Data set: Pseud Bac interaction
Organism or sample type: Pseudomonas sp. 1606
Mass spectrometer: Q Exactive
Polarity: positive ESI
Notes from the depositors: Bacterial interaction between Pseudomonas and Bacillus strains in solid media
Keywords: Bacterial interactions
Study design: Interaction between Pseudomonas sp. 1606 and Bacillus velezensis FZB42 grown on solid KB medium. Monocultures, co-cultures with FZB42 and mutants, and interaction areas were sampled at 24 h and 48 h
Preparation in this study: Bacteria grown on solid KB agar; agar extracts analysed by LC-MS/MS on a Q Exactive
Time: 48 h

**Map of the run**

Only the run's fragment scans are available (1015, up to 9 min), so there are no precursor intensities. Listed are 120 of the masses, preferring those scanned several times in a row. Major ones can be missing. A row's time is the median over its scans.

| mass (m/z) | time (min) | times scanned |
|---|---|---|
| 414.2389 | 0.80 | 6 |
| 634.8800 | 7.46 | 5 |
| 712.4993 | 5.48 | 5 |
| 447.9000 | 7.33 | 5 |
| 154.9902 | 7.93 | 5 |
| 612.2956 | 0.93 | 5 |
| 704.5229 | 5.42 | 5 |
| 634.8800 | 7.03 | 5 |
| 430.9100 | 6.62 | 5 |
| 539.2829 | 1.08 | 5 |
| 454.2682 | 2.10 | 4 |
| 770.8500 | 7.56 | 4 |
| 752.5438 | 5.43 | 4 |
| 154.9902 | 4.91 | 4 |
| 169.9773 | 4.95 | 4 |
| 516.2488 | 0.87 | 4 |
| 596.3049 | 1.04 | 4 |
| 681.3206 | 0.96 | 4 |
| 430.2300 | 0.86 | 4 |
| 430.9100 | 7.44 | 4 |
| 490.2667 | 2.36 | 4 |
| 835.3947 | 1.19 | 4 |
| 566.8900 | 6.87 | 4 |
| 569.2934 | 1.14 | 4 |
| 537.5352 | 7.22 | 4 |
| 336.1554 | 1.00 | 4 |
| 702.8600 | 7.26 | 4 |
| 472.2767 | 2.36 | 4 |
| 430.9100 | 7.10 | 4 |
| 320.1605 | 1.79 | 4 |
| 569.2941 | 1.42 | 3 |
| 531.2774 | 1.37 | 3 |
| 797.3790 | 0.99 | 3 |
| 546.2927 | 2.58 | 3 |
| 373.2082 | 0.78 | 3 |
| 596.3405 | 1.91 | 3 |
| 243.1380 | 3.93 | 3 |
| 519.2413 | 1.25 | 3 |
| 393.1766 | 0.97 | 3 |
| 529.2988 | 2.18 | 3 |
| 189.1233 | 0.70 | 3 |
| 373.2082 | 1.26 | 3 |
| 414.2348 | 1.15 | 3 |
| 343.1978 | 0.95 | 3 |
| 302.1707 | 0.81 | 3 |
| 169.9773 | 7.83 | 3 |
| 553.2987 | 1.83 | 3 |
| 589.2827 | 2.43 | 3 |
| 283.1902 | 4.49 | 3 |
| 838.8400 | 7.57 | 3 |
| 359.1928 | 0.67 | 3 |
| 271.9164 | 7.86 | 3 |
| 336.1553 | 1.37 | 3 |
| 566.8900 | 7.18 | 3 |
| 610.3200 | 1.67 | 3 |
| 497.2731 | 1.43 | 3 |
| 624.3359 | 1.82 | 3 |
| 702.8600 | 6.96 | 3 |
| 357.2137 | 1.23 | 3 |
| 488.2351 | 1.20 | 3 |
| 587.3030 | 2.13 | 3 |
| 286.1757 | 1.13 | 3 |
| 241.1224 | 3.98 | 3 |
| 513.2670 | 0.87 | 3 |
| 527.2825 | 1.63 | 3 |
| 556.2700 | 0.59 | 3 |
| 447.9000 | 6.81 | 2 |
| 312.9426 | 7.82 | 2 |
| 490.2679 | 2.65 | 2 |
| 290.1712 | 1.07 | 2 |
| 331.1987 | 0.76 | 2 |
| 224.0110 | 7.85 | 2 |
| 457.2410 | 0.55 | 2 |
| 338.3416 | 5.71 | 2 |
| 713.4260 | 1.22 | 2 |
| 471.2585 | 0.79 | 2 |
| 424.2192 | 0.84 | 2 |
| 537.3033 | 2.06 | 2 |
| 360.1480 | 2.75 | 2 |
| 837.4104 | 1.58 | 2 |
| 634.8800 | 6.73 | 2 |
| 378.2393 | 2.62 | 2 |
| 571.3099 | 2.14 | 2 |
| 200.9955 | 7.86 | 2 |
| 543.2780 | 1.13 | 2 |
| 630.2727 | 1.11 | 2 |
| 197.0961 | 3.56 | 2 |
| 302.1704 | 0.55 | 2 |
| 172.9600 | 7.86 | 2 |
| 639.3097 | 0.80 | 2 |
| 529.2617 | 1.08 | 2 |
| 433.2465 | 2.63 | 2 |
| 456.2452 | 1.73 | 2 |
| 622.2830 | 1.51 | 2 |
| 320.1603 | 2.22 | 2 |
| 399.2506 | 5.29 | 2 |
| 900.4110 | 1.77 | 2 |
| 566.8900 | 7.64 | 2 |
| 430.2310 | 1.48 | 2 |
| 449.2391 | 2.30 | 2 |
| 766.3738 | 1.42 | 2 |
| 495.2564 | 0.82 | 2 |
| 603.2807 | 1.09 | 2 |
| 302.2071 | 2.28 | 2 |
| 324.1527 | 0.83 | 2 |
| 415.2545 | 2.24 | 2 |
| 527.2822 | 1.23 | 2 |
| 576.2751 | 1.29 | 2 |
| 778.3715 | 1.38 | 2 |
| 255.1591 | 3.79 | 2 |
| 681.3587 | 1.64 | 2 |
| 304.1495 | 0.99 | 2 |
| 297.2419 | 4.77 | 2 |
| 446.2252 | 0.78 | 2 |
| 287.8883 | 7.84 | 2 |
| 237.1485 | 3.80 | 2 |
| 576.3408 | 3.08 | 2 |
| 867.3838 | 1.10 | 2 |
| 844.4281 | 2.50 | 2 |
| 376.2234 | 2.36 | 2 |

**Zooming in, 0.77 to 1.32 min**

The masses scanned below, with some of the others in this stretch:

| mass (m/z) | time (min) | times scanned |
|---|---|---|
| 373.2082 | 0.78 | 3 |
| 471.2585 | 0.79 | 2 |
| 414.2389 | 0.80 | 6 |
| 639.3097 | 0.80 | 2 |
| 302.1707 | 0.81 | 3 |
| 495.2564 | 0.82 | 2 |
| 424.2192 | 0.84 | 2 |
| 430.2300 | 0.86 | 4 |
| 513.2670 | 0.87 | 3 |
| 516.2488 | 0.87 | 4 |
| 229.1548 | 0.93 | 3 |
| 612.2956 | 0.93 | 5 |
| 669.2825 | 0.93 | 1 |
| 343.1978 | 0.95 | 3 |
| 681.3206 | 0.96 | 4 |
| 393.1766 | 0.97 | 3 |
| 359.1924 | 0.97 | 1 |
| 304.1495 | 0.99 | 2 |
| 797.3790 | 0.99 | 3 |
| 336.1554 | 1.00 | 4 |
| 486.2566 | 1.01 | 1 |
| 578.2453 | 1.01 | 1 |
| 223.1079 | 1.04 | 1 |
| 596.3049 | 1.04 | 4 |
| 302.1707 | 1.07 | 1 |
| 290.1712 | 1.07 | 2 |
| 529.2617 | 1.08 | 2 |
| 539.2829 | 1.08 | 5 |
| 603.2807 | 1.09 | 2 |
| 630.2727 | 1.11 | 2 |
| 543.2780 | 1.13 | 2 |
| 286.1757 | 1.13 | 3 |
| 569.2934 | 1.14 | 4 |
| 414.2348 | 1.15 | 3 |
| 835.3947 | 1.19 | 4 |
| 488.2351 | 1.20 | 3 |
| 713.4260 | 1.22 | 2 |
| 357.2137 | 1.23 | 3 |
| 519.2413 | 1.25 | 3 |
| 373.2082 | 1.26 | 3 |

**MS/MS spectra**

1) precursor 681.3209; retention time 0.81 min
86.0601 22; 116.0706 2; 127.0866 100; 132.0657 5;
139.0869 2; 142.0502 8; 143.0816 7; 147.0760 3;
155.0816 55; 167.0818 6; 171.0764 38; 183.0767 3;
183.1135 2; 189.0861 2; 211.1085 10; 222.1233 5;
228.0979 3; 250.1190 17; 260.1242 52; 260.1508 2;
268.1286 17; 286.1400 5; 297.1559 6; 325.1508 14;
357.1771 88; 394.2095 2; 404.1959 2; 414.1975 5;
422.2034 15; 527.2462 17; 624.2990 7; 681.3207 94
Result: Ion C29H45N8O11+, likely [M+H]+ of C29H44N8O11; structure open. Estimated probability 0.94.
Peaks: 681.3207 C29H45N8O11+ precursor; 624.2990 C27H42N7O10+; 527.2462 C22H35N6O9+; 297.1559 C13H21N4O4+; 286.1400 C12H20N3O5+; 268.1286 C12H18N3O4+; 260.1242 C10H18N3O5+; 250.1190 C12H16N3O3+; 222.1233 C11H16N3O2+; 211.1085 C10H15N2O3+; 171.0764 C7H11N2O3+; 167.0818 C8H11N2O2+; 155.0816 C7H11N2O2+; 143.0816 C6H11N2O2+; 142.0502 C6H8NO3+; 132.0657 C5H10NO3+; 127.0866 C6H11N2O+; 86.0601 C4H8NO+
Structure candidates for C29H44N8O11 [M+H]+, most likely first: 0.16 CC(NC(=O)CNC(=O)C1CC(O)CN1C(=O)C1CCCN1C(=O)CNC(=O)C1CC(O)CN1C(=O)C1CCCN1C(=O)CN)C(=O)O (in silico); 0.84 something else

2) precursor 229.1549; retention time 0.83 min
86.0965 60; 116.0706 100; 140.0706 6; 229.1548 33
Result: Ion C11H21N2O3+, likely [M+H]+ of C11H20N2O3; structure open. Estimated probability 1.00. Class: Carboxylic acids and derivatives.
Peaks: 229.1548 C11H21N2O3+ precursor; 140.0706 C7H10NO2+; 116.0706 C5H10NO2+; 86.0965 C5H12N+
Structure candidates for C11H20N2O3 [M+H]+, most likely first: 0.18 H-Ile-Pro-OH, CCC(C)C(N)C(=O)N1CCCC1C(=O)O; 0.14 Leucylproline, CC(C)CC(N)C(=O)N1CCCC1C(=O)O; 0.68 something else

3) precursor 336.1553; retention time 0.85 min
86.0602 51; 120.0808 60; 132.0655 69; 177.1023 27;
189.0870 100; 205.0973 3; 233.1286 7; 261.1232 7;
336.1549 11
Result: Ion C16H22N3O5+, likely [M+H]+ of C16H21N3O5; structure open. Estimated probability 1.00.
Peaks: 336.1549 C16H22N3O5+ precursor; 261.1232 C14H17N2O3+; 233.1286 C13H17N2O2+; 189.0870 C7H13N2O4+; 177.1023 C10H13N2O+; 132.0655 C5H10NO3+; 120.0808 C8H10N+; 86.0602 C4H8NO+
Structure candidates for C16H21N3O5 [M+H]+, most likely first: 0.21 NC(Cc1ccccc1)C(=O)NCC(=O)N1CC(O)CC1C(=O)O (in silico); 0.79 something else

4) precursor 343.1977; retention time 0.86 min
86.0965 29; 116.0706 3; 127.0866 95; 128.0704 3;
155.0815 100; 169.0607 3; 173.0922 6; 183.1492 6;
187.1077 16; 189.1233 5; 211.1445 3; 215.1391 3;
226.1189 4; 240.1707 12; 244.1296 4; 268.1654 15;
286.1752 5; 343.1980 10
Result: Ion C15H27N4O5+, likely [M+H]+ of C15H26N4O5; structure open. Estimated probability 1.00.
Peaks: 343.1980 C15H27N4O5+ precursor; 286.1752 C13H24N3O4+; 268.1654 C13H22N3O3+; 244.1296 C10H18N3O4+; 240.1707 C12H22N3O2+; 189.1233 C8H17N2O3+; 187.1077 C8H15N2O3+; 183.1492 C10H19N2O+; 173.0922 C7H13N2O3+; 155.0815 C7H11N2O2+; 127.0866 C6H11N2O+; 86.0965 C5H12N+
Structure candidates for C15H26N4O5 [M+H]+, most likely first: 0.11 CC(C)CC(NC(=O)C1CCCN1C(=O)CN)C(=O)NCC(=O)O (in silico); 0.89 something else

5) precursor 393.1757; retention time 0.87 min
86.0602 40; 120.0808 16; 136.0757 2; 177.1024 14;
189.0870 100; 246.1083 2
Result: Ion C18H25N4O6+, likely [M+H]+ of C18H24N4O6; structure open. Estimated probability 1.00. Class: Carboxylic acids and derivatives.
Peaks: 189.0870 C7H13N2O4+; 177.1024 C10H13N2O+; 120.0808 C8H10N+; 86.0602 C4H8NO+
Structure candidates for C18H24N4O6 [M+H]+, most likely first: 0.19 NC(Cc1ccccc1)C(=O)NCC(=O)N1CC(O)CC1C(=O)NCC(=O)O (in silico); 0.03 NCC(=O)NC(Cc1ccccc1)C(=O)N1CC(O)CC1C(=O)NCC(=O)O (in silico); 0.78 something else

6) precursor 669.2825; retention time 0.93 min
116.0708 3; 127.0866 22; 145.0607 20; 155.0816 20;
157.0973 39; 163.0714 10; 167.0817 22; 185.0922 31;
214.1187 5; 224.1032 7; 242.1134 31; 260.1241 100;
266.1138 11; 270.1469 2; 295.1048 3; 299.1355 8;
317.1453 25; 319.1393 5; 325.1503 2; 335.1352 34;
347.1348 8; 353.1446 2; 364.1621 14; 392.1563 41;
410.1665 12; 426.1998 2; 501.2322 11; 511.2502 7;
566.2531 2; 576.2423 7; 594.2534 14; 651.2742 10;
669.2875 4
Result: Fragments with one fitting formula: 167.0817 C8H11N2O2+, 157.0973 C7H13N2O2+, 155.0816 C7H11N2O2+, 145.0607 C5H9N2O3+, 127.0866 C6H11N2O+.

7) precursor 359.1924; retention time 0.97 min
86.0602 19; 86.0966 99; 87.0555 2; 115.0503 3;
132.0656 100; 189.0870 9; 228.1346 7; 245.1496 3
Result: Tentative composition C15H27N4O6+. May be an in-source fragment. Estimated probability 0.89.
Peaks: 228.1346 C10H18N3O3+; 189.0870 C7H13N2O4+; 132.0656 C5H10NO3+; 86.0966 C5H12N+; 86.0602 C4H8NO+

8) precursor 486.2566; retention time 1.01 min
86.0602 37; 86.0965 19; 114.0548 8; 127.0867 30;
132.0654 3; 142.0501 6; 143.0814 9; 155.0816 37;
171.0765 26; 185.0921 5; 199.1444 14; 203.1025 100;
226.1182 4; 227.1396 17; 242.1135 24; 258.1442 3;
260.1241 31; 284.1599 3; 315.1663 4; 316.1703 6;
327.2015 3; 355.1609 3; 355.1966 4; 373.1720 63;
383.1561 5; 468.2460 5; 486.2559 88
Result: Ion C21H36N5O8+, likely [M+H]+ of C21H35N5O8; structure open. Estimated probability 0.81.
Peaks: 486.2559 C21H36N5O8+ precursor; 468.2460 C21H34N5O7+; 383.1561 C16H23N4O7+; 373.1720 C15H25N4O7+; 316.1703 C10H26N3O8+; 260.1241 C10H18N3O5+; 242.1135 C10H16N3O4+; 227.1396 C11H19N2O3+; 226.1182 C10H16N3O3+; 203.1025 C8H15N2O4+; 199.1444 C10H19N2O2+; 185.0921 C8H13N2O3+; 171.0765 C7H11N2O3+; 155.0816 C7H11N2O2+; 143.0814 C6H11N2O2+; 142.0501 C6H8NO3+; 127.0867 C6H11N2O+; 114.0548 C5H8NO2+; 86.0965 C5H12N+; 86.0602 C4H8NO+

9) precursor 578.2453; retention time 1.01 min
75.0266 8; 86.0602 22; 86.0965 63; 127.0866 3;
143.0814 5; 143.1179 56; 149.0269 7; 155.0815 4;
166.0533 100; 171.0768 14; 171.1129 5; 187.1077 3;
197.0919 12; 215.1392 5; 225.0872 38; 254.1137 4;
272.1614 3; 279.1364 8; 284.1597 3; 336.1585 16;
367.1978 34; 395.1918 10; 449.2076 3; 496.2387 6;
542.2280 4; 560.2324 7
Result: Fragments with one fitting formula: 171.0768 C7H11N2O3+, 143.1179 C7H15N2O+, 86.0965 C5H12N+, 86.0602 C4H8NO+. Possible markers: 86.0965 (leucine or isoleucine immonium).

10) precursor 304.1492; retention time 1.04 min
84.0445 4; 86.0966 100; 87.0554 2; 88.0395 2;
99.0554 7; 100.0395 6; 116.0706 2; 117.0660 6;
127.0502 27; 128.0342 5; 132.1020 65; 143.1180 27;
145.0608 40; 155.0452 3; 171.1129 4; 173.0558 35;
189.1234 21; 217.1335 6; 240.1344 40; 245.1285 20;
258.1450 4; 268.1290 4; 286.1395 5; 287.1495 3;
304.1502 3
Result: Ion C12H22N3O6+, likely [M+H]+ of C12H21N3O6; structure open. Estimated probability 1.00. Class: Polypeptides.
Peaks: 304.1502 C12H22N3O6+ precursor; 286.1395 C12H20N3O5+; 258.1450 C11H20N3O4+; 240.1344 C11H18N3O3+; 189.1234 C8H17N2O3+; 173.0558 C6H9N2O4+; 145.0608 C5H9N2O3+; 143.1180 C7H15N2O+; 132.1020 C6H14NO2+; 128.0342 C5H6NO3+; 127.0502 C5H7N2O2+; 117.0660 C4H9N2O2+; 100.0395 C4H6NO2+; 99.0554 C4H7N2O+; 86.0966 C5H12N+
Structure candidates for C12H21N3O6 [M+H]+, most likely first: 0.17 Asp-Gly-Leu, CC(C)CC(NC(=O)CNC(=O)C(N)CC(=O)O)C(=O)O; 0.09 Asp-Gly-Ile, CCC(C)C(NC(=O)CNC(=O)C(N)CC(=O)O)C(=O)O; 0.74 something else

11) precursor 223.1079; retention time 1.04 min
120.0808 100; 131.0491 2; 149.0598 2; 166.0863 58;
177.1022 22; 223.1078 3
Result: Putatively Glycyl-L-phenylalanine (C11H14N2O3, [M+H]+): NCC(=O)NC(Cc1ccccc1)C(=O)O. Class: Organic acids and derivatives / Carboxylic acids and derivatives.
Peaks: 223.1078 C11H15N2O3+ precursor; 177.1022 C10H13N2O+; 166.0863 C9H12NO2+ (piece *NC(Cc1ccccc1)C(=O)O); 149.0598 C9H9O2+ (piece *C(Cc1ccccc1)C(=O)O); 131.0491 C9H7O+; 120.0808 C8H10N+ phenylalanine immonium

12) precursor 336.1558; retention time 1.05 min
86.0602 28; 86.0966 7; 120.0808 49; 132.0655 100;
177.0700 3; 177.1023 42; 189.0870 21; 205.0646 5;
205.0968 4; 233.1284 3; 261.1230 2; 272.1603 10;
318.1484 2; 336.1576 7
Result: Composition C16H22N3O5+; not identified further. Estimated probability 1.00. Class: Carboxylic acids and derivatives.
Peaks: 336.1576 C16H22N3O5+ precursor; 205.0968 C11H13N2O2+; 205.0646 C15H9O+; 189.0870 C7H13N2O4+; 177.1023 C10H13N2O+; 132.0655 C5H10NO3+; 120.0808 C8H10N+; 86.0966 C5H12N+; 86.0602 C4H8NO+

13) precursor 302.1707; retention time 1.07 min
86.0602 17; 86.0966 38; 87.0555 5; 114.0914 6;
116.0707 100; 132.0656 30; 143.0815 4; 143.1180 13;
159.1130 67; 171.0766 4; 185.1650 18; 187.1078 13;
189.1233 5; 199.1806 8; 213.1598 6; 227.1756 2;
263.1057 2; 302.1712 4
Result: Ion C13H24N3O5+, likely [M+H]+ of C13H23N3O5; structure open. Estimated probability 1.00.
Peaks: 302.1712 C13H24N3O5+ precursor; 213.1598 C11H21N2O2+; 199.1806 C11H23N2O+; 189.1233 C8H17N2O3+; 187.1078 C8H15N2O3+; 185.1650 C10H21N2O+; 171.0766 C7H11N2O3+; 159.1130 C7H15N2O2+; 143.1180 C7H15N2O+; 132.0656 C5H10NO3+; 116.0707 C5H10NO2+; 114.0914 C6H12NO+; 87.0555 C3H7N2O+; 86.0966 C5H12N+; 86.0602 C4H8NO+

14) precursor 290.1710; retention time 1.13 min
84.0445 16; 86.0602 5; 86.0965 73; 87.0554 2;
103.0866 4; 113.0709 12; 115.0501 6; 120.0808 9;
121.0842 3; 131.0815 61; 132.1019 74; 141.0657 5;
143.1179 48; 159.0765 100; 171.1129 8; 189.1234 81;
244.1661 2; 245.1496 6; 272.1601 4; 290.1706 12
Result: Ion C12H24N3O5+, likely [M+H]+ of C12H23N3O5; structure open. Estimated probability 1.00.
Peaks: 290.1706 C12H24N3O5+ precursor; 272.1601 C12H22N3O4+; 245.1496 C11H21N2O4+; 189.1234 C8H17N2O3+; 171.1129 C8H15N2O2+; 159.0765 C6H11N2O3+; 143.1179 C7H15N2O+; 141.0657 C6H9N2O2+; 132.1019 C6H14NO2+; 131.0815 C5H11N2O2+; 120.0808 C8H10N+; 115.0501 C4H7N2O2+; 113.0709 C5H9N2O+; 86.0965 C5H12N+; 86.0602 C4H8NO+; 84.0445 C4H6NO+
Structure candidates for C12H23N3O5 [M+H]+, most likely first: 0.06 Thr-Gly-Leu, CC(C)CC(NC(=O)CNC(=O)C(N)C(C)O)C(=O)O; 0.04 Thr-Gly-Ile, CCC(C)C(NC(=O)CNC(=O)C(N)C(C)O)C(=O)O; 0.90 something else

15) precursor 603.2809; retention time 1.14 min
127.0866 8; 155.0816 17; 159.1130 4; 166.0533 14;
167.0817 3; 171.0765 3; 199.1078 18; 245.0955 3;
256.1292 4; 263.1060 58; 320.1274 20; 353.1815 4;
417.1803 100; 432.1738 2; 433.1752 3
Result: Ion C25H43N6O9S+, likely [M+H]+ of C25H42N6O9S; structure open. Estimated probability 0.75. Class: Polypeptides.
Peaks: 417.1803 C17H29N4O6S+; 199.1078 C9H15N2O3+; 166.0533 C5H12NO3S+; 155.0816 C7H11N2O2+; 127.0866 C6H11N2O+

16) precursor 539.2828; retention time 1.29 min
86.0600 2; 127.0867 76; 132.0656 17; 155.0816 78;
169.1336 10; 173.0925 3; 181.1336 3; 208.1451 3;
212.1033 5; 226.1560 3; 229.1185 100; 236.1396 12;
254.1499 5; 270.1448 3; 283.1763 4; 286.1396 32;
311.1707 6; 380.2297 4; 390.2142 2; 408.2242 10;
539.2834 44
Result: Tentative composition C24H39N6O8+. Estimated probability 0.61.
Peaks: 539.2834 C24H39N6O8+ precursor; 408.2242 C19H30N5O5+; 286.1396 C12H20N3O5+; 254.1499 C12H20N3O3+; 236.1396 C12H18N3O2+; 229.1185 C10H17N2O4+; 212.1033 C9H14N3O3+; 169.1336 C9H17N2O+; 155.0816 C7H11N2O2+; 132.0656 C5H10NO3+; 127.0867 C6H11N2O+

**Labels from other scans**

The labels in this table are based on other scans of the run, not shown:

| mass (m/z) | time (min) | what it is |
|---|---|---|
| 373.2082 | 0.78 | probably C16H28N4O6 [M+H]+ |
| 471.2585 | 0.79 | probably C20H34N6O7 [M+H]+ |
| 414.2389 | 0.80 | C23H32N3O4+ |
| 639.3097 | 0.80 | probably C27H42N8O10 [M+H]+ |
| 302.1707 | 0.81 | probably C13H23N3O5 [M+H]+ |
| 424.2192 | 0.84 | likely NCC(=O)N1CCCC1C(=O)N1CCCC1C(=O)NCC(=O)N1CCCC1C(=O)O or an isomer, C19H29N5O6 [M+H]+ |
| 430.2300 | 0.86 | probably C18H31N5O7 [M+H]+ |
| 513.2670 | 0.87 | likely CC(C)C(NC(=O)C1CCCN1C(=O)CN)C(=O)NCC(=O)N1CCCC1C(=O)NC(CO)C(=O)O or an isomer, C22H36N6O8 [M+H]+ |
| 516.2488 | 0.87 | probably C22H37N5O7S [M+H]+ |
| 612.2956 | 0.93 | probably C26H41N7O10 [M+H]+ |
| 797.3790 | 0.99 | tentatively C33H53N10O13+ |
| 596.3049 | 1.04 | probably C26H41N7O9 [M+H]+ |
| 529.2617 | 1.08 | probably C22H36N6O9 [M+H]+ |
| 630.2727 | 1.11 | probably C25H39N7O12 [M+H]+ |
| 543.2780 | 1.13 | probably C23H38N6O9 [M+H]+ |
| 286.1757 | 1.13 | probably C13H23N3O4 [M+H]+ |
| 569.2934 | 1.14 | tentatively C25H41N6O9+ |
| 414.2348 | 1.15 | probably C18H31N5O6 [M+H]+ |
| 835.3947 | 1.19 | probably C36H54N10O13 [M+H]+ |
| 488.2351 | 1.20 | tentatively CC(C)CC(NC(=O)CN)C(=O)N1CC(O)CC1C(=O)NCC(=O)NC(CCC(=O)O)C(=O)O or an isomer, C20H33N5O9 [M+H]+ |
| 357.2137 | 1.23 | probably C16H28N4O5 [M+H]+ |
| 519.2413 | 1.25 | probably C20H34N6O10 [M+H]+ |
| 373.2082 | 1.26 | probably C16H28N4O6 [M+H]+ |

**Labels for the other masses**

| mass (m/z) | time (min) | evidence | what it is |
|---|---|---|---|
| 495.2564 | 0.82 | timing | probably [M+H-H2O]+ of the molecule that gives 513.2670 (C22H36N6O8) |
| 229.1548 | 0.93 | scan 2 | probably C11H20N2O3 [M+H]+ |
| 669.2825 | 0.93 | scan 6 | unknown |
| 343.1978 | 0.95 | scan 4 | probably C15H26N4O5 [M+H]+ |
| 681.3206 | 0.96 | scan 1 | probably C29H44N8O11 [M+H]+ |
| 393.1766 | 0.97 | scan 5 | probably C18H24N4O6 [M+H]+ |
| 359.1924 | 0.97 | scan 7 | tentatively C15H27N4O6+ |
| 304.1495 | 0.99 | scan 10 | probably C12H21N3O6 [M+H]+ |
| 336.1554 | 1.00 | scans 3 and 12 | probably C16H21N3O5 [M+H]+ |
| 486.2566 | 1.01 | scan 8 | probably C21H35N5O8 [M+H]+ |
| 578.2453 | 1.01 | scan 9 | unknown |
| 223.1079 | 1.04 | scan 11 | putatively Glycyl-L-phenylalanine, C11H14N2O3 [M+H]+ |
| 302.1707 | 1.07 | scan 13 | probably C13H23N3O5 [M+H]+ |
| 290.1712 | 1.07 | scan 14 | probably C12H23N3O5 [M+H]+ |
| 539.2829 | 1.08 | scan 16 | tentatively C24H39N6O8+ |
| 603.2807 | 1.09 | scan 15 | probably C25H42N6O9S [M+H]+ |
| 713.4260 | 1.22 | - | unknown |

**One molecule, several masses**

- At 0.87 min, 2 masses probably come from one molecule, likely CC(C)C(NC(=O)C1CCCN1C(=O)CN)C(=O)NCC(=O)N1CCCC1C(=O)NC(CO)C(=O)O or an isomer (C22H36N6O8): 513.2670 [M+H]+ and 495.2564 [M+H-H2O]+.